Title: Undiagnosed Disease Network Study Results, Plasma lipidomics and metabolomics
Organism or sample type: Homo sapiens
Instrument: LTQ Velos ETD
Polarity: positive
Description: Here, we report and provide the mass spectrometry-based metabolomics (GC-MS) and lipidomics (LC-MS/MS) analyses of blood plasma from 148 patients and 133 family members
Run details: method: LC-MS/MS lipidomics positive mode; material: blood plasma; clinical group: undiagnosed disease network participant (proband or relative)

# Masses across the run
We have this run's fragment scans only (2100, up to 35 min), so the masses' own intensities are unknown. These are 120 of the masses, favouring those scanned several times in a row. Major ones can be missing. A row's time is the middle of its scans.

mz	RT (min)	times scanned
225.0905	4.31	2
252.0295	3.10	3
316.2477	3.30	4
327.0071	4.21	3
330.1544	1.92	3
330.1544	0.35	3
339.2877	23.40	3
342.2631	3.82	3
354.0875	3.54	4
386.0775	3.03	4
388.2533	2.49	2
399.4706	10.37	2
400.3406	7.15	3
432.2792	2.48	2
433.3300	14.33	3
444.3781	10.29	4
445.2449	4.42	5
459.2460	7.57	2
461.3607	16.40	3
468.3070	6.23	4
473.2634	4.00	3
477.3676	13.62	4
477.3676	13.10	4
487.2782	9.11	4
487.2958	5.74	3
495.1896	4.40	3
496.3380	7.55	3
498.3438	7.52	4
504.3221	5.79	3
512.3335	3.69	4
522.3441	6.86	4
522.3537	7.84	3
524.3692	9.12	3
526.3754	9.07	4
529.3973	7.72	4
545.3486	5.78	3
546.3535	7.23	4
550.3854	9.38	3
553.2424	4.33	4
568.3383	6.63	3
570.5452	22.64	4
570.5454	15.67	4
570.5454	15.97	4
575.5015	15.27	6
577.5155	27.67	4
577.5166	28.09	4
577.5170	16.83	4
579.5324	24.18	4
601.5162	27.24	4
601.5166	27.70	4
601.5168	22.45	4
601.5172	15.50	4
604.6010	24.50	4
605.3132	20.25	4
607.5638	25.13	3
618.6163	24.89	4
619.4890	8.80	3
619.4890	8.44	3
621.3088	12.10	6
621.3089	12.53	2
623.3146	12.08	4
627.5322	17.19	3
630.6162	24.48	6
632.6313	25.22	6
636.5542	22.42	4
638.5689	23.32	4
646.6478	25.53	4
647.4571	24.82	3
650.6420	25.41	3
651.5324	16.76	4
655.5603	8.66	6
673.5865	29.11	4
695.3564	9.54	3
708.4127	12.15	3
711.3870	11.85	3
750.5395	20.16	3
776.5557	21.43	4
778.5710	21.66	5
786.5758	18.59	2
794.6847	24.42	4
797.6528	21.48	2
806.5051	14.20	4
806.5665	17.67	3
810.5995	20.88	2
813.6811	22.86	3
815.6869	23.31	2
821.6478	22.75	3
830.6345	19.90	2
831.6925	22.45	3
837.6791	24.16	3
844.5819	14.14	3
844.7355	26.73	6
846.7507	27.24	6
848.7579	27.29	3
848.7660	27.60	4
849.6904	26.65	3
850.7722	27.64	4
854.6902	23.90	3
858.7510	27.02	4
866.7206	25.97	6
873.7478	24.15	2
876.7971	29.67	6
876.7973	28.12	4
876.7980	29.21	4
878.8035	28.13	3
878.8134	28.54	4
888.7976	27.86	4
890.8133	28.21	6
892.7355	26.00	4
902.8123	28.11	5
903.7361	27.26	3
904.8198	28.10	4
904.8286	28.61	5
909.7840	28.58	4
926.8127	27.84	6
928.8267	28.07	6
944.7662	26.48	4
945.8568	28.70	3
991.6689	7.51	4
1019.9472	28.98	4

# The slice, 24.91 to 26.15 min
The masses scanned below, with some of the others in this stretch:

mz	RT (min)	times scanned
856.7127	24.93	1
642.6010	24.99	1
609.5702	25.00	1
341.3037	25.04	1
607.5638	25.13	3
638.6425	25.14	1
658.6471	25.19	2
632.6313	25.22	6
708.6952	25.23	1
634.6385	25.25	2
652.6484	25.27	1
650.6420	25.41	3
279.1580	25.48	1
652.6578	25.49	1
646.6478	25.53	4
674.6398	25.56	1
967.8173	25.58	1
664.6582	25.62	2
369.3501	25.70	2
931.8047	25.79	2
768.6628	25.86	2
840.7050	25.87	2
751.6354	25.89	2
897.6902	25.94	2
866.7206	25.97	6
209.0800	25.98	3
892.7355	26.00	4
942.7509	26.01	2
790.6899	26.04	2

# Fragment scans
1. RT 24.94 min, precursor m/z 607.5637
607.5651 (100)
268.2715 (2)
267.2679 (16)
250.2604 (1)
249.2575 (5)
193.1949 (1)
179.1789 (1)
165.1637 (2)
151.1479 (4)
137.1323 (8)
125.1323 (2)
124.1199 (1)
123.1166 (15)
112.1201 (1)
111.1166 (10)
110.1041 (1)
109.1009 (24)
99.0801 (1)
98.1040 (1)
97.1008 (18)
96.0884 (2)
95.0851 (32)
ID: The ion is C39H75O4+. (p = 1.00). Class: Glycerolipids.
Peaks:
- 95.0851 C7H11+
- 97.1008 C7H13+
- 109.1009 C8H13+
- 111.1166 C8H15+
- 123.1166 C9H15+
- 125.1323 C9H17+
- 137.1323 C10H17+
- 151.1479 C11H19+
- 165.1637 C12H21+
- 193.1949 C14H25+
- 249.2575 C18H33+
- 267.2679 C18H35O+
- 607.5651 precursor

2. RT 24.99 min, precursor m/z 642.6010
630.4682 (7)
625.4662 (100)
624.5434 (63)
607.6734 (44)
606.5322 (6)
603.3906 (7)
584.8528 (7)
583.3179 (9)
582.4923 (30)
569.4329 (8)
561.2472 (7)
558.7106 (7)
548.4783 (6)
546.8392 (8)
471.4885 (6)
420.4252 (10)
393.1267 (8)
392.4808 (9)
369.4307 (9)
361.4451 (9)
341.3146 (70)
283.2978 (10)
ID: Best ion formula, uncertain: C39H80NO5+.

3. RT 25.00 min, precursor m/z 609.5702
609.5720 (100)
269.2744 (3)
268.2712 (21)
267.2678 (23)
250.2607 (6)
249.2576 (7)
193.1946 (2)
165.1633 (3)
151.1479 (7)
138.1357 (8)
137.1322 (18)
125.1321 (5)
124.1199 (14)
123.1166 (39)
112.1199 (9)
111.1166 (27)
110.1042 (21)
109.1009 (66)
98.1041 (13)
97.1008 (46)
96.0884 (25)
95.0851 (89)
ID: By mass alone: 151.1479 C11H19+, 137.1322 C10H17+, 125.1321 C9H17+, 123.1166 C9H15+, 111.1166 C8H15+, 109.1009 C8H13+, 97.1008 C7H13+, 95.0851 C7H11+. Ranked ion formulas (unconfirmed): C41H73N2O+, score 0.12. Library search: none.

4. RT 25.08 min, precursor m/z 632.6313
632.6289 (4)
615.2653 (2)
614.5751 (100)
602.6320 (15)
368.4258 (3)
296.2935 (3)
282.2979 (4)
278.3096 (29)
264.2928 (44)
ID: Best ion formula, uncertain: C42H82NO2+. A better scan would help confirm this. Some main peaks are unassigned, so the spectrum may be mixed.

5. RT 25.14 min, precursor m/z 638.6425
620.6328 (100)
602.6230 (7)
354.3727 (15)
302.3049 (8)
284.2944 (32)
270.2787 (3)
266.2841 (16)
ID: Likely the lipid Cer 41:0;O2 (C41H83NO3, [M+H]+). (p = 0.82).
Peaks:
- 266.2841 C18H36N+
- 284.2944 C18H38NO+
- 302.3049 C18H40NO2+
- 354.3727 C23H48NO+
- 602.6230 C41H80NO+ loss of 2 H2O
- 620.6328 C41H82NO2+ loss of H2O

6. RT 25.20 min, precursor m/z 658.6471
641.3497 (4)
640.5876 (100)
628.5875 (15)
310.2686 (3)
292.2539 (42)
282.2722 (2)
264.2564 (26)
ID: The ion is C44H84NO2+. A better scan would help confirm this. Some main peaks are unassigned, so the spectrum may be mixed.

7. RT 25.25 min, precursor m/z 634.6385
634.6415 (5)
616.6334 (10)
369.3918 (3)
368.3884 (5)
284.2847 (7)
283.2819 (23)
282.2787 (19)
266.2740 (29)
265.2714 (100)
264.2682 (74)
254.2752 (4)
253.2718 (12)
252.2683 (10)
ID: Best ion formula, uncertain: C42H82NO2+. The selected precursor is its M+2 isotope peak.

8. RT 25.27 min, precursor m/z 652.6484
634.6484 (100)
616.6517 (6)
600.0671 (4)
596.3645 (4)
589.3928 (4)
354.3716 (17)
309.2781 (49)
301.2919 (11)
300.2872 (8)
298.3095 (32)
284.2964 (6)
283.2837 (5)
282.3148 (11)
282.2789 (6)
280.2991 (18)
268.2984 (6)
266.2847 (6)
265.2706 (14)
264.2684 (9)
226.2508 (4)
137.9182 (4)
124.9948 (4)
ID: Best ion formula, uncertain: C42H84NO3+. The selected precursor is its M+2 isotope peak. (p = 0.57)

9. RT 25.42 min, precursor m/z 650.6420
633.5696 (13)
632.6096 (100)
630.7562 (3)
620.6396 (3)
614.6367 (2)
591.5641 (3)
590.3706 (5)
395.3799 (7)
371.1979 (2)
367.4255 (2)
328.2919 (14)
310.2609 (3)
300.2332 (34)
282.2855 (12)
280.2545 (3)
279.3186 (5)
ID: Best ion formula, uncertain: C42H84NO3+. (p = 0.57)

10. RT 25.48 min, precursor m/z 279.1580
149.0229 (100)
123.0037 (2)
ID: Likely formula C16H22O4 ([M+H]+, ion C16H23O4+). (p = 0.73). Class: Benzene and substituted derivatives. A better scan would help confirm this.
Chance of each structure for C16H22O4 [M+H]+:
- Dibutyl phthalate, CCCCOC(=O)c1ccccc1C(=O)OCCCC: 0.25
- Diisobutyl phthalate, CC(C)COC(=O)c1ccccc1C(=O)OCC(C)C: 0.06
- Octyl hydrogen phthalate, CCCCCCCCOC(=O)c1ccccc1C(=O)O: 0.06
- none of these: 0.63
Peaks:
- 149.0229 C8H5O3+ loss of C8H18O

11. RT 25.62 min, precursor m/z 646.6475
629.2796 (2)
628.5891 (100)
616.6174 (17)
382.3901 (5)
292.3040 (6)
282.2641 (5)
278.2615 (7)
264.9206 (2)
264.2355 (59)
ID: Best ion formula, uncertain: C43H84NO2+. A better scan would help confirm this. Some main peaks are unassigned, so the spectrum may be mixed.

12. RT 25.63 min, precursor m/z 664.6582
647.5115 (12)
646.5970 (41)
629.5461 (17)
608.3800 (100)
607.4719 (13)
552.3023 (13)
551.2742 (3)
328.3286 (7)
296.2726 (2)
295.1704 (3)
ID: Best ion formula, uncertain: C43H86NO3+. A better scan would help confirm this. Some main peaks are unassigned, so the spectrum may be mixed.

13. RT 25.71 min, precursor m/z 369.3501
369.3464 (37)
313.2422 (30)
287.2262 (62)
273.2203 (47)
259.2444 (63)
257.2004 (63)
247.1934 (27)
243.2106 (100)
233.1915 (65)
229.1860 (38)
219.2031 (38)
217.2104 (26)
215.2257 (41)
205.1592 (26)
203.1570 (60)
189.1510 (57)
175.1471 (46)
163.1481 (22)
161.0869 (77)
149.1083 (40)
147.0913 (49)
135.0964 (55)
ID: Best ion formula, uncertain: C27H45+. Some main peaks are unassigned, so the spectrum may be mixed.

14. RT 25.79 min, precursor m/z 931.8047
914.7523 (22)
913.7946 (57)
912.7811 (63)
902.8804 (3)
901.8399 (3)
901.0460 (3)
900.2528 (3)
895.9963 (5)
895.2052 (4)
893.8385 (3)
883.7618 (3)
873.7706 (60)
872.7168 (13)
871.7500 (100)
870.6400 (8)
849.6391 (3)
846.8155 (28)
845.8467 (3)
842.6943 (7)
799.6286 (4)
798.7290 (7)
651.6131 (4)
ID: Best ion formula, uncertain: C57H107N2O7+. Another ion of the same compound would help confirm this. (p = 0.73).
Peaks:
- 871.7500 C54H99N2O6+ loss of C3H8O
- 913.7946 C57H105N2O6+ loss of H2O

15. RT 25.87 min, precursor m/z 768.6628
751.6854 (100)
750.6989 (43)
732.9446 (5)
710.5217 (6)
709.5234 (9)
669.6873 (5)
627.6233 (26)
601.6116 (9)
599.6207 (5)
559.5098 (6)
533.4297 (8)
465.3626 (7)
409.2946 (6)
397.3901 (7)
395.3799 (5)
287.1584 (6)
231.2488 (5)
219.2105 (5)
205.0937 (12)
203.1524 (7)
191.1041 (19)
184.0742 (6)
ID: Best ion formula, uncertain: C53H86NO2+. A better scan would help confirm this. Some main peaks are unassigned, so the spectrum may be mixed.

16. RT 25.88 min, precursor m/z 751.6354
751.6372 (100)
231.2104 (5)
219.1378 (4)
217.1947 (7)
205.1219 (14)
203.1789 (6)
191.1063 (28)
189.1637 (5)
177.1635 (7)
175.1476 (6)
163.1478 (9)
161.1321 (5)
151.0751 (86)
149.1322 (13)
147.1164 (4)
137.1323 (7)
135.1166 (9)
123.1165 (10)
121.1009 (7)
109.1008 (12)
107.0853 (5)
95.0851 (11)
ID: Best ion formula, uncertain: C53H83O2+. (p = 0.76). Class: Prenol lipids.
Chance of each structure for C53H82O2 [M+H]+:
- plastochromanol 8, CC(C)=CCCC(C)=CCCC(C)=CCCC(C)=CCCC(C)=CCCC(C)=CCCC(C)=CCCC(C)=CCCC1(C)CCc2cc(O)c(C)c(C)c2O1: 0.16
- plastoquinol-9, CC(C)=CCCC(C)=CCCC(C)=CCCC(C)=CCCC(C)=CCCC(C)=CCCC(C)=CCCC(C)=CCCC(C)=CCc1cc(O)c(C)c(C)c1O: 0.15
- none of these: 0.69
Peaks:
- 95.0851 C7H11+
- 107.0853 C8H11+
- 109.1008 C8H13+
- 121.1009 C9H13+
- 123.1165 C9H15+
- 135.1166 C10H15+
- 137.1323 C10H17+
- 147.1164 C11H15+
- 149.1322 C11H17+
- 151.0751 C9H11O2+
- 161.1321 C12H17+
- 163.1478 C12H19+
- 175.1476 C13H19+
- 177.1635 C13H21+
- 189.1637 C14H21+
- 191.1063 C12H15O2+
- 203.1789 C15H23+
- 205.1219 C13H17O2+
- 217.1947 C16H25+
- 219.1378 C14H19O2+
- 231.2104 C17H27+
- 751.6372 precursor

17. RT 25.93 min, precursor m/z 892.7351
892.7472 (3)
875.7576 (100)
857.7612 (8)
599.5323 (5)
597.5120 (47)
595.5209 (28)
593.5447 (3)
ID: Best ion formula, uncertain: C57H98NO6+. A better scan would help confirm this. Some main peaks are unassigned, so the spectrum may be mixed.

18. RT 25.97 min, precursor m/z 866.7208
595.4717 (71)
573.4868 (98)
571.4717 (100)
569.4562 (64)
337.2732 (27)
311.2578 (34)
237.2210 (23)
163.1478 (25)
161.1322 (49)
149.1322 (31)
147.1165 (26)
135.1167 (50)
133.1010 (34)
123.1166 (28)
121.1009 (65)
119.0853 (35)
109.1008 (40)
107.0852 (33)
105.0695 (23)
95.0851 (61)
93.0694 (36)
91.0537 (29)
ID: [M+NH4]+ of TG 52:7, C55H92O6 (rule-based lipid annotation).
Peaks:
- 91.0537 C7H7+
- 93.0694 C7H9+
- 95.0851 C7H11+
- 105.0695 C8H9+
- 107.0852 C8H11+
- 109.1008 C8H13+
- 119.0853 C9H11+
- 121.1009 C9H13+
- 123.1166 C9H15+
- 133.1010 C10H13+
- 135.1167 C10H15+
- 147.1165 C11H15+
- 149.1322 C11H17+
- 161.1322 C12H17+
- 163.1478 C12H19+
- 237.2210 C16H29O+
- 311.2578 C19H35O3+
- 337.2732 C21H37O3+
- 569.4562 C37H61O4+
- 571.4717 C37H63O4+
- 573.4868 C37H65O4+
- 595.4717 C39H63O4+

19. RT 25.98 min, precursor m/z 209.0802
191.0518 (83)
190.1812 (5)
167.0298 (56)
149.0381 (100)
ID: Best ion formula, uncertain: C11H13O4+. A better scan would help confirm this. Some main peaks are unassigned, so the spectrum may be mixed.

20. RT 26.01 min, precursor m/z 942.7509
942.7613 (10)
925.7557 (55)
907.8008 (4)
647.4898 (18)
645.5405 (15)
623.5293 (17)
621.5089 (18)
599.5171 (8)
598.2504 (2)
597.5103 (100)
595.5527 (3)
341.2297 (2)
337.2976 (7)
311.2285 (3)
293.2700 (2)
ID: Best ion formula, uncertain: C61H100NO6+. A better scan would help confirm this. (p = 0.76).
Peaks:
- 597.5103 C39H67NO3+•
- 621.5089 C38H69O6+
- 647.4898 C42H65NO4+•
- 942.7613 precursor

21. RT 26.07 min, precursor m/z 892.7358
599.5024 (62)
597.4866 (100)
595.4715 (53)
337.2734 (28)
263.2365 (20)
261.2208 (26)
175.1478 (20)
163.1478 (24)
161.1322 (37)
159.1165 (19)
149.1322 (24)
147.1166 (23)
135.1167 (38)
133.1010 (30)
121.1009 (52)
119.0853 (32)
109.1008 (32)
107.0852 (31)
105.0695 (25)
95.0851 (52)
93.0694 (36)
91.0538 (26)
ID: triacylglycerol; TG 54:8; C57H94O6; [M+NH4]+.
Peaks:
- 91.0538 C7H7+
- 93.0694 C7H9+
- 95.0851 C7H11+
- 105.0695 C8H9+
- 107.0852 C8H11+
- 109.1008 C8H13+
- 119.0853 C9H11+
- 121.1009 C9H13+
- 133.1010 C10H13+
- 135.1167 C10H15+
- 147.1166 C11H15+
- 149.1322 C11H17+
- 159.1165 C12H15+
- 161.1322 C12H17+
- 163.1478 C12H19+
- 175.1478 C13H19+
- 261.2208 C18H29O+
- 263.2365 C18H31O+
- 337.2734 C21H37O3+
- 595.4715 C39H63O4+
- 597.4866 C39H65O4+
- 599.5024 C39H67O4+

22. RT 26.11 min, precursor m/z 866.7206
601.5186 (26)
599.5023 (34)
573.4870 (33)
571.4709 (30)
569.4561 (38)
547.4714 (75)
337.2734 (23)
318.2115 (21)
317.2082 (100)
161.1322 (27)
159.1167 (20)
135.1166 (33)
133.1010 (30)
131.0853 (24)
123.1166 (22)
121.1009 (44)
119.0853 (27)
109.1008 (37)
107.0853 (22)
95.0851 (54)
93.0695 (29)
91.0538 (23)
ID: [M+NH4]+ of TG 52:7, C55H92O6 (rule-based lipid annotation).
Peaks:
- 91.0538 C7H7+
- 93.0695 C7H9+
- 95.0851 C7H11+
- 107.0853 C8H11+
- 109.1008 C8H13+
- 119.0853 C9H11+
- 121.1009 C9H13+
- 123.1166 C9H15+
- 131.0853 C10H11+
- 133.1010 C10H13+
- 135.1166 C10H15+
- 159.1167 C12H15+
- 161.1322 C12H17+
- 337.2734 C21H37O3+
- 547.4714 C35H63O4+
- 569.4561 C37H61O4+
- 571.4709 C37H63O4+
- 573.4870 C37H65O4+
- 599.5023 C39H67O4+
- 601.5186 C39H69O4+

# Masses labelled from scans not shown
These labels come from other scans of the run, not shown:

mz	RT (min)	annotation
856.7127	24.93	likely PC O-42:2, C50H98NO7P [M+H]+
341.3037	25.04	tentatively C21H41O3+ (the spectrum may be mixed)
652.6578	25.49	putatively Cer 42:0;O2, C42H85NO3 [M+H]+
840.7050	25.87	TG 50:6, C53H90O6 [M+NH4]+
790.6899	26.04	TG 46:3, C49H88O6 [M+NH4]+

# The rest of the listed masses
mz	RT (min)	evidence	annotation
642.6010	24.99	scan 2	tentatively C39H80NO5+
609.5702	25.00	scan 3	no label
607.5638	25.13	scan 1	C39H75O4+
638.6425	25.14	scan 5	likely Cer 41:0;O2, C41H83NO3 [M+H]+
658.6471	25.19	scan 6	probably C44H84NO2+ (the spectrum may be mixed)
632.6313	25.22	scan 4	tentatively C42H82NO2+ (the spectrum may be mixed)
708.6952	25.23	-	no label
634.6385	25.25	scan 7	perhaps an isotope peak of C42H82NO2+
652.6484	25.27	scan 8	perhaps an isotope peak of C42H84NO3+
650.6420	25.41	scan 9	tentatively C42H84NO3+
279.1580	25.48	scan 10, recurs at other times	probably C16H22O4 [M+H]+ (perhaps background, or a peak's tail)
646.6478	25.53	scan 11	tentatively C43H84NO2+ (the spectrum may be mixed)
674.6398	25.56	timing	probably [M+Na]+ of the molecule that gives 652.6578 (putatively Cer 42:0;O2)
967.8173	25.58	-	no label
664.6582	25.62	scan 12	tentatively C43H86NO3+ (the spectrum may be mixed)
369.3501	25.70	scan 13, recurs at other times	tentatively C27H45+ (the spectrum may be mixed) (perhaps background, or a peak's tail)
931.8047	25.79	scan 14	tentatively C57H107N2O7+
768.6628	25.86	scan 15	tentatively C53H86NO2+ (the spectrum may be mixed)
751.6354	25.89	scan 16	tentatively C53H83O2+
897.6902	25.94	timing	probably [M+Na]+ of the molecule that gives 892.7355 (TG 54:8)
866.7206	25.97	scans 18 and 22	TG 52:7, C55H92O6 [M+NH4]+
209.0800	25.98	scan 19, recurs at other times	tentatively C11H13O4+ (the spectrum may be mixed) (perhaps background, or a peak's tail)
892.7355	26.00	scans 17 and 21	TG 54:8, C57H94O6 [M+NH4]+
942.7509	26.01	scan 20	tentatively C61H100NO6+

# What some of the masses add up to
- At 25.49 min, 2 masses probably come from one molecule, putatively Cer 42:0;O2 (C42H85NO3): 652.6578 [M+H]+ and 674.6398 [M+Na]+.
- At 26.00 min, 2 masses probably come from one molecule, TG 54:8 (C57H94O6): 892.7355 [M+NH4]+ and 897.6902 [M+Na]+.